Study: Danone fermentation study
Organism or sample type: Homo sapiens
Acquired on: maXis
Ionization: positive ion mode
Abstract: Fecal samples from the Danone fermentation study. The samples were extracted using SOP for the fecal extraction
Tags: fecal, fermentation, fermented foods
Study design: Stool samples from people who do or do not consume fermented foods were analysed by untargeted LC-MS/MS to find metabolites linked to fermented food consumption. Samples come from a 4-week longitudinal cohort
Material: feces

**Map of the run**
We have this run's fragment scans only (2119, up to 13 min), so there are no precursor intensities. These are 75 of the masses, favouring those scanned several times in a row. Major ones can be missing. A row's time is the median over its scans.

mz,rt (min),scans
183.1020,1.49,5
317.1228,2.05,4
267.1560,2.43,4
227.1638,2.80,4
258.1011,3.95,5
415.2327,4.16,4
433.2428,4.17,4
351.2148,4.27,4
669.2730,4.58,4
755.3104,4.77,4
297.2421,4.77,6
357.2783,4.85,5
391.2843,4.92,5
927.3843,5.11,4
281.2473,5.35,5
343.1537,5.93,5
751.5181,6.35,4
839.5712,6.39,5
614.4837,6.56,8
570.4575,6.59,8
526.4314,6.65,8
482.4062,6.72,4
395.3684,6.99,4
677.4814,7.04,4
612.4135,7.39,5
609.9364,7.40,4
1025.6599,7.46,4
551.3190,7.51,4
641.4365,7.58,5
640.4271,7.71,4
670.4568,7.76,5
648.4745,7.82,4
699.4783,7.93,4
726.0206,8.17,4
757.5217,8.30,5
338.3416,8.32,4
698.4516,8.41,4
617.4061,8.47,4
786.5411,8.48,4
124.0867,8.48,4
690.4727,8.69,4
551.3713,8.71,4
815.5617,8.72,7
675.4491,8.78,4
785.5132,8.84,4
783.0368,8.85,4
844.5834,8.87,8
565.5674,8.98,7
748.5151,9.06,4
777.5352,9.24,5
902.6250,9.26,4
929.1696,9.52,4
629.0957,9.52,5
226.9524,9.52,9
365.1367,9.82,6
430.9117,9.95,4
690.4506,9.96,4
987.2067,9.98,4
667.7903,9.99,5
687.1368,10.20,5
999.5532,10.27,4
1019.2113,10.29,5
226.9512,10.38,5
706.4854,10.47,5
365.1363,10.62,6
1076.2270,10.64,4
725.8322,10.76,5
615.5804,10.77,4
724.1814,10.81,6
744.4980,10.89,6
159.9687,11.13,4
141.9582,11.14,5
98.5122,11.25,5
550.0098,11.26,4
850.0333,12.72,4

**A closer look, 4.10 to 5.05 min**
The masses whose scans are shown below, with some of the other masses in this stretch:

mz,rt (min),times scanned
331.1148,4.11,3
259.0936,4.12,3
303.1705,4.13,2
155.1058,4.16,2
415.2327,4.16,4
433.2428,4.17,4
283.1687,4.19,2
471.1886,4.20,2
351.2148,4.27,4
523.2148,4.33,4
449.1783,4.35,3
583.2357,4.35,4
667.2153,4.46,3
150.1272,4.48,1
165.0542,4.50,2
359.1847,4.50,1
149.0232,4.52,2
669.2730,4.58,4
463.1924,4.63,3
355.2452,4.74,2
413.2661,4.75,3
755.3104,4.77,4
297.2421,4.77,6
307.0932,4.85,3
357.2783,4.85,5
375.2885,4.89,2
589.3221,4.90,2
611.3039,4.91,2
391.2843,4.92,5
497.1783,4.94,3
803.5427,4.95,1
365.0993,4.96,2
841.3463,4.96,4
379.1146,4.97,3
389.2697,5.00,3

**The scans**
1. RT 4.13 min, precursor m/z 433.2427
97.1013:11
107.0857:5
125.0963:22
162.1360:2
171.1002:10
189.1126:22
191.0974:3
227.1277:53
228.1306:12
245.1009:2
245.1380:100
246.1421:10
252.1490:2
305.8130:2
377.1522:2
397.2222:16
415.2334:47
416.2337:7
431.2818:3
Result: Best ion formula, uncertain: C21H37O9+.
Peaks:
- 97.1013 C7H13+
- 107.0857 C8H11+
- 125.0963 C8H13O+
- 189.1126 C9H17O4+
- 227.1277 C12H19O4+
- 245.1380 C12H21O5+
- 397.2222 C21H33O7+ loss of 2 H2O
- 415.2334 C21H35O8+ loss of H2O

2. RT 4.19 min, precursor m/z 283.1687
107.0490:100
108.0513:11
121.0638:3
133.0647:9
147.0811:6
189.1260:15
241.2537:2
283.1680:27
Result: Ion formula C19H23O2+; adduct and structure open. Confidence 1.00.
Structure candidates for C19H24O3 [M+H-H2O]+, most likely first:
- 0.10 Centrolobol, Oc1ccc(CCCCC(O)CCc2ccc(O)cc2)cc1
- 0.90 none of these
Peaks:
- 107.0490 C7H7O+
- 133.0647 C9H9O+
- 147.0811 C10H11O+
- 189.1260 C13H17O+ loss of C6H6O
- 283.1680 C19H23O2+ (precursor)

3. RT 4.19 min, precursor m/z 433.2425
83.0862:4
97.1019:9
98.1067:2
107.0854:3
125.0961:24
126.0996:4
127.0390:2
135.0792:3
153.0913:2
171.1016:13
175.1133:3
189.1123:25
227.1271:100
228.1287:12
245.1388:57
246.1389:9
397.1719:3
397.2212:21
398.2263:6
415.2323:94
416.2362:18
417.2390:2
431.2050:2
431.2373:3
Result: Best ion formula, uncertain: C21H37O9+.
Peaks:
- 83.0862 C6H11+
- 97.1019 C7H13+
- 125.0961 C8H13O+
- 171.1016 C9H15O3+
- 189.1123 C9H17O4+
- 227.1271 C12H19O4+
- 245.1388 C12H21O5+
- 397.2212 C21H33O7+ loss of 2 H2O
- 415.2323 C21H35O8+ loss of H2O

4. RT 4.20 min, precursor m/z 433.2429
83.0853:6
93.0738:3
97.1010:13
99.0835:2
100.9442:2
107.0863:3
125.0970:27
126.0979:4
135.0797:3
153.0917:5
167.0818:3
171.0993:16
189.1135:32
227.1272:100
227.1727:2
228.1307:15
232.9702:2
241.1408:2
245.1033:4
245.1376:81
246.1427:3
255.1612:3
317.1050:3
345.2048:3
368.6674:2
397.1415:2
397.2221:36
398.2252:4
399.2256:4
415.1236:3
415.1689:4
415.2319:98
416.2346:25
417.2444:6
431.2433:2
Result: Best ion formula, uncertain: C21H37O9+.
Peaks:
- 83.0853 C6H11+
- 97.1010 C7H13+
- 153.0917 C9H13O2+
- 227.1272 C12H19O4+
- 245.1376 C12H21O5+
- 397.2221 C21H33O7+ loss of 2 H2O
- 415.2319 C21H35O8+ loss of H2O

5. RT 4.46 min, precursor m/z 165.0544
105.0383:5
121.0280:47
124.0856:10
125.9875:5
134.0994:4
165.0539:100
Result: Ion formula C9H9O3+; adduct and structure open. Confidence 0.99.
Peaks:
- 121.0280 C7H5O2+ loss of C2H4O
- 165.0539 C9H9O3+ (precursor)

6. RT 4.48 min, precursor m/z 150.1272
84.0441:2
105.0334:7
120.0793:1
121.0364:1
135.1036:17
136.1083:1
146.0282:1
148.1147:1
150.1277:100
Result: Ion formula C10H16N+; adduct and structure open. Confidence 0.97.
Peaks:
- 135.1036 C9H13N+•
- 150.1277 C10H16N+ (precursor)

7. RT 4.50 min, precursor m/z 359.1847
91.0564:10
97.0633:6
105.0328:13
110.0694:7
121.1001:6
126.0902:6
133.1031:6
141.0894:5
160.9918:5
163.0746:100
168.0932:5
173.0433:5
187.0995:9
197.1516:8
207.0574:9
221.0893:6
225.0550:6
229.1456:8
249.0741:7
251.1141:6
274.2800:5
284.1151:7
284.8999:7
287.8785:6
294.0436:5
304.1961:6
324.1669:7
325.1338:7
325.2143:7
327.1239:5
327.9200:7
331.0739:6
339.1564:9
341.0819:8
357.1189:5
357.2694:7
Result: Ion formula C21H27O5+; adduct and structure open. Confidence 0.93.
Peaks:
- 105.0328 C7H5O+
- 121.1001 C9H13+
- 163.0746 C10H11O2+
- 173.0433 C7H9O5+
- 249.0741 C13H13O5+

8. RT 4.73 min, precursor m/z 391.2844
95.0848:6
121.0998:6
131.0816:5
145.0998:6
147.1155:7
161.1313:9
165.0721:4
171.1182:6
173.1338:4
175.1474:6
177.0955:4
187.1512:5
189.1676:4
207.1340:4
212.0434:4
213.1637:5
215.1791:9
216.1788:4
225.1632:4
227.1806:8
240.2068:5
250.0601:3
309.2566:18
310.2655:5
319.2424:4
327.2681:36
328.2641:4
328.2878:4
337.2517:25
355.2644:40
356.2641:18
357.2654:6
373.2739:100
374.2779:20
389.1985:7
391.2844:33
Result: Level 3: C24H38O4 | [M+H]+ | 12-Ketolithocholic acid or isomer | OC1CCC2(C)C(CCC3C2CC(=O)C2(C)C(C(C)CCC(=O)O)CCC32)C1 Ambiguous: 3a,7k-chenodeoxy-cholic-acid (CC(CCC(=O)O)C1CCC2C3C(=O)CC4CC(O)CCC4(C)C3CCC12C) fits too. (Lipids and lipid-like molecules > Steroids and steroid derivatives).
Peaks:
- 161.1313 C12H17+
- 213.1637 C16H21+
- 215.1791 C16H23+
- 309.2566 C23H33+
- 319.2424 C24H31+
- 327.2681 C23H35O+ loss of CH2O2 + H2O
- 337.2517 C24H33O+ loss of 3 H2O
- 355.2644 C24H35O2+ loss of 2 H2O
- 373.2739 C24H37O3+ loss of H2O
- 391.2844 C24H39O4+ (precursor)

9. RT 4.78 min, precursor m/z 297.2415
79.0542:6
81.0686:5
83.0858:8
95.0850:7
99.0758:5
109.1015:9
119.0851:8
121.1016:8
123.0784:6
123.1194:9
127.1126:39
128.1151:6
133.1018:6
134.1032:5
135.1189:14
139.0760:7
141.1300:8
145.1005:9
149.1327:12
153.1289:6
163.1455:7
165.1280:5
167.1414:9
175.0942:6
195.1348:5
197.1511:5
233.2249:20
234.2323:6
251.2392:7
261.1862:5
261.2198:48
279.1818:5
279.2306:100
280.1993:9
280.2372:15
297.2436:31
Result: Ion formula C18H33O3+; adduct and structure open. Confidence 1.00.
Peaks:
- 79.0542 C6H7+
- 83.0858 C6H11+
- 95.0850 C7H11+
- 109.1015 C8H13+
- 119.0851 C9H11+
- 121.1016 C9H13+
- 133.1018 C10H13+
- 139.0760 C8H11O2+
- 145.1005 C11H13+
- 149.1327 C11H17+
- 165.1280 C11H17O+
- 233.2249 C17H29+ loss of CH2O2 + H2O
- 261.2198 C18H29O+ loss of 2 H2O
- 279.2306 C18H31O2+ loss of H2O
- 297.2436 C18H33O3+ (precursor)

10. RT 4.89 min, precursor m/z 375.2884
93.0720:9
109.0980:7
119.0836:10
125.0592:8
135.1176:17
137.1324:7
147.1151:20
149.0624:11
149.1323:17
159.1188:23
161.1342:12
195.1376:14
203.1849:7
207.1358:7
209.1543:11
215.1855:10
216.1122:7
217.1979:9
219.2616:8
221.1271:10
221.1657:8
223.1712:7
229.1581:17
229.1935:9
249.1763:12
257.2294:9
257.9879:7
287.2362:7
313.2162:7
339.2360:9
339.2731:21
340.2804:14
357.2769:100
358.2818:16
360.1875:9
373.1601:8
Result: Ion formula C24H39O3+; adduct and structure open. Confidence 1.00. Likely class: Steroids and steroid derivatives.
Structure candidates for C24H38O3 [M+H]+, most likely first:
- 0.06 CC(CCC(=O)O)C1CCC2C3CCC4CCCCC4(C)C3CC(=O)C12C
- 0.05 CC(CCC(=O)O)C1CCC2C3C(=O)CC4CCCCC4(C)C3CCC12C
- 0.89 none of these
Peaks:
- 125.0592 C7H9O2+
- 135.1176 C10H15+
- 137.1324 C10H17+
- 149.1323 C11H17+
- 195.1376 C12H19O2+
- 209.1543 C13H21O2+
- 229.1581 C16H21O+
- 229.1935 C17H25+
- 287.2362 C20H31O+ loss of C4H8O2
- 313.2162 C21H29O2+
- 357.2769 C24H37O2+ loss of H2O

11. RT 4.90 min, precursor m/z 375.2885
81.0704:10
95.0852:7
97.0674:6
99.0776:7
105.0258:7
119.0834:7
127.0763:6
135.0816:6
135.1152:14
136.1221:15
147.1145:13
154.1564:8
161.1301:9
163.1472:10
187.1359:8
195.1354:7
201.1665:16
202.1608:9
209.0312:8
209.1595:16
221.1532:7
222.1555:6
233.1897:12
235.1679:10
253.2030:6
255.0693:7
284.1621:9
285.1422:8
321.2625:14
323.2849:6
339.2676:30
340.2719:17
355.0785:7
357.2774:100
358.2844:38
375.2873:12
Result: Ion formula C24H39O3+; adduct and structure open. Confidence 1.00. Likely class: Steroids and steroid derivatives.
Peaks:
- 81.0704 C6H9+
- 95.0852 C7H11+
- 163.1472 C12H19+
- 221.1532 C14H21O2+
- 233.1897 C16H25O+
- 235.1679 C15H23O2+
- 339.2676 C24H35O+ loss of 2 H2O
- 357.2774 C24H37O2+ loss of H2O
- 358.2844 C24H38O2+•
- 375.2873 C24H39O3+ (precursor)

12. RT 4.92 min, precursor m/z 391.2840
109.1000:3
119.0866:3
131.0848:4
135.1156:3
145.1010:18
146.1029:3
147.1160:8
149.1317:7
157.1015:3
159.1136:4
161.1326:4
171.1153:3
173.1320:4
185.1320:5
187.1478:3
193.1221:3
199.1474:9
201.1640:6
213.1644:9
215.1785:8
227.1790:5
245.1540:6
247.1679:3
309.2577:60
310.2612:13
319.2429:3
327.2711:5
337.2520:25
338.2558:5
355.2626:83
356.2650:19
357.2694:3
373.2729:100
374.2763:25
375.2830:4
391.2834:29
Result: C24H38O4, [M+H]+: 12-Ketolithocholic acid or an isomer (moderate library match). CC(CCC(=O)O)C1CCC2C3CCC4CC(O)CCC4(C)C3CC(=O)C12C. Compound class: Lipids and lipid-like molecules > Steroids and steroid derivatives.
Peaks:
- 145.1010 C11H13+
- 149.1317 C11H17+
- 161.1326 C12H17+
- 193.1221 C12H17O2+
- 199.1474 C15H19+
- 201.1640 C15H21+
- 213.1644 C16H21+
- 215.1785 C16H23+
- 227.1790 C17H23+
- 245.1540 C16H21O2+
- 247.1679 C16H23O2+
- 309.2577 C23H33+
- 319.2429 C24H31+
- 337.2520 C24H33O+ loss of 3 H2O
- 355.2626 C24H35O2+ loss of 2 H2O
- 373.2729 C24H37O3+ loss of H2O
- 391.2834 C24H39O4+ (precursor)

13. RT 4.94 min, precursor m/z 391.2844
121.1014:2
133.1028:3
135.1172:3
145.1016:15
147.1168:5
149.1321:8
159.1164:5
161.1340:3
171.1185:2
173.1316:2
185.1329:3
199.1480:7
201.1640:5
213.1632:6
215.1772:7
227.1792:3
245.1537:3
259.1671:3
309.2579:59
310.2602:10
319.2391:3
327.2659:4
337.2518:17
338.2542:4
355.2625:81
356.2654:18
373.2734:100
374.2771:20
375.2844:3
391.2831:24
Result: C24H38O4, seen as [M+H]+. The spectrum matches 12-Ketolithocholic acid, CC(CCC(=O)O)C1CCC2C3CCC4CC(O)CCC4(C)C3CC(=O)C12C (MSI level 2).
Peaks:
- 145.1016 C11H13+
- 149.1321 C11H17+
- 199.1480 C15H19+
- 201.1640 C15H21+
- 213.1632 C16H21+
- 227.1792 C17H23+
- 245.1537 C16H21O2+
- 309.2579 C23H33+
- 327.2659 C23H35O+ loss of CH2O2 + H2O
- 337.2518 C24H33O+ loss of 3 H2O
- 355.2625 C24H35O2+ loss of 2 H2O
- 373.2734 C24H37O3+ loss of H2O
- 391.2831 C24H39O4+ (precursor)

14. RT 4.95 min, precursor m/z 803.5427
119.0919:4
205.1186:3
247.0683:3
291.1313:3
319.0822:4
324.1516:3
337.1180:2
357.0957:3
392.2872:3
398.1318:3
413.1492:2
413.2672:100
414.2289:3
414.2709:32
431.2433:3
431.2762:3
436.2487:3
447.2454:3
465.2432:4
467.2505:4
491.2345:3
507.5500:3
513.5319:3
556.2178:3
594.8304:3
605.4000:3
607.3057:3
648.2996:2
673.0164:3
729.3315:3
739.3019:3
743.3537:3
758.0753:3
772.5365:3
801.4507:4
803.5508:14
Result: Comes out with scan 13, and the two masses fit one molecule, C24H38O4, as [M+H]+ there and [2M+Na]+ here. The ion is then C48H76NaO8+.
Peaks:
- 465.2432 C23H38NaO8+
- 803.5508 C48H76NaO8+ (precursor)

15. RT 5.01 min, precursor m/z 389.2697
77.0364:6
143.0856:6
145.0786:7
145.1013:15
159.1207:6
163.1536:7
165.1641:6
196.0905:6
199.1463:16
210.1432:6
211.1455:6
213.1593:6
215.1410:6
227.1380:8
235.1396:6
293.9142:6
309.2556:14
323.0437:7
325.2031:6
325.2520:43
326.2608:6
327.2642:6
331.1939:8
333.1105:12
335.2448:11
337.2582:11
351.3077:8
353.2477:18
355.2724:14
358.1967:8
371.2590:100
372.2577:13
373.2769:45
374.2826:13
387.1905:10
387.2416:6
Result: Ion formula C24H37O4+; adduct and structure open. Confidence 0.96.
Structure candidates for C24H36O4 [M+H]+, most likely first:
- 0.21 3,12-Diketocholanic acid, CC(CCC(=O)O)C1CCC2C3CCC4CC(=O)CCC4(C)C3CC(=O)C12C
- 0.05 3alpha-Hydroxy-12-oxo-5beta-chol-8-en-24-oic Acid, CC(CCC(=O)O)C1CCC2C3=C(CC(=O)C21C)C1(C)CCC(O)CC1CC3
- 0.04 7,12-Dioxo-5beta-cholan-24-oic acid, CC(CCC(=O)O)C1CCC2C3C(=O)CC4CCCCC4(C)C3CC(=O)C12C
- 0.70 none of these
Peaks:
- 143.0856 C11H11+
- 145.1013 C11H13+
- 165.1641 C12H21+
- 309.2556 C23H33+ loss of CH4O4
- 325.2520 C23H33O+ loss of CH2O2 + H2O
- 353.2477 C24H33O2+ loss of 2 H2O
- 371.2590 C24H35O3+ loss of H2O

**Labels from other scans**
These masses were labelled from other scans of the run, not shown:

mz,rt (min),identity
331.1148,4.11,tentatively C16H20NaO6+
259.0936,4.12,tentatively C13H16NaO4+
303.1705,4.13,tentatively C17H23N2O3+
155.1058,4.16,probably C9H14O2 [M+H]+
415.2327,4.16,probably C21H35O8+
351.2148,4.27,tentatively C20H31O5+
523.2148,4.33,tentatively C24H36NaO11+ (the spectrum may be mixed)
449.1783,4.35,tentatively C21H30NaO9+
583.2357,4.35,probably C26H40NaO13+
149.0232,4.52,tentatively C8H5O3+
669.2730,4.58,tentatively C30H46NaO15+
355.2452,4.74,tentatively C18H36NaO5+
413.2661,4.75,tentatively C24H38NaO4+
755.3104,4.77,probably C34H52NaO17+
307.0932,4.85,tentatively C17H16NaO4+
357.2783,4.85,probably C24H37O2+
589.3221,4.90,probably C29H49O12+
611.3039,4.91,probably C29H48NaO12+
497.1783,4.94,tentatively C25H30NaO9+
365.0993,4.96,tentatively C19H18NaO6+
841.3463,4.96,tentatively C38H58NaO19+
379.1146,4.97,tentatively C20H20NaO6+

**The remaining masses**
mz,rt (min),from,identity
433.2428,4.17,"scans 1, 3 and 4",tentatively C21H37O9+
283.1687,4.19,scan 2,C19H23O2+
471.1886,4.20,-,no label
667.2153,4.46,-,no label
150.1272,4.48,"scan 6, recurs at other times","C10H16N+ (perhaps background, or a peak's tail)"
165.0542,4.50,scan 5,C9H9O3+
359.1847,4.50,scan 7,C21H27O5+
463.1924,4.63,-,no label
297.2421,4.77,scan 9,C18H33O3+
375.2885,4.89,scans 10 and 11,C24H39O3+
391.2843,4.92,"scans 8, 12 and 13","putatively 12-Ketolithocholic acid, C24H38O4 [M+H]+"
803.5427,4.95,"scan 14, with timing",probably [2M+Na]+ of the molecule that gives 391.2843 (putatively 12-Ketolithocholic acid)
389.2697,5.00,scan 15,C24H37O4+

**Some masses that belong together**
- At 4.92 min, 2 masses probably come from one molecule, putatively 12-Ketolithocholic acid (C24H38O4): 391.2843 [M+H]+ and 803.5427 [2M+Na]+.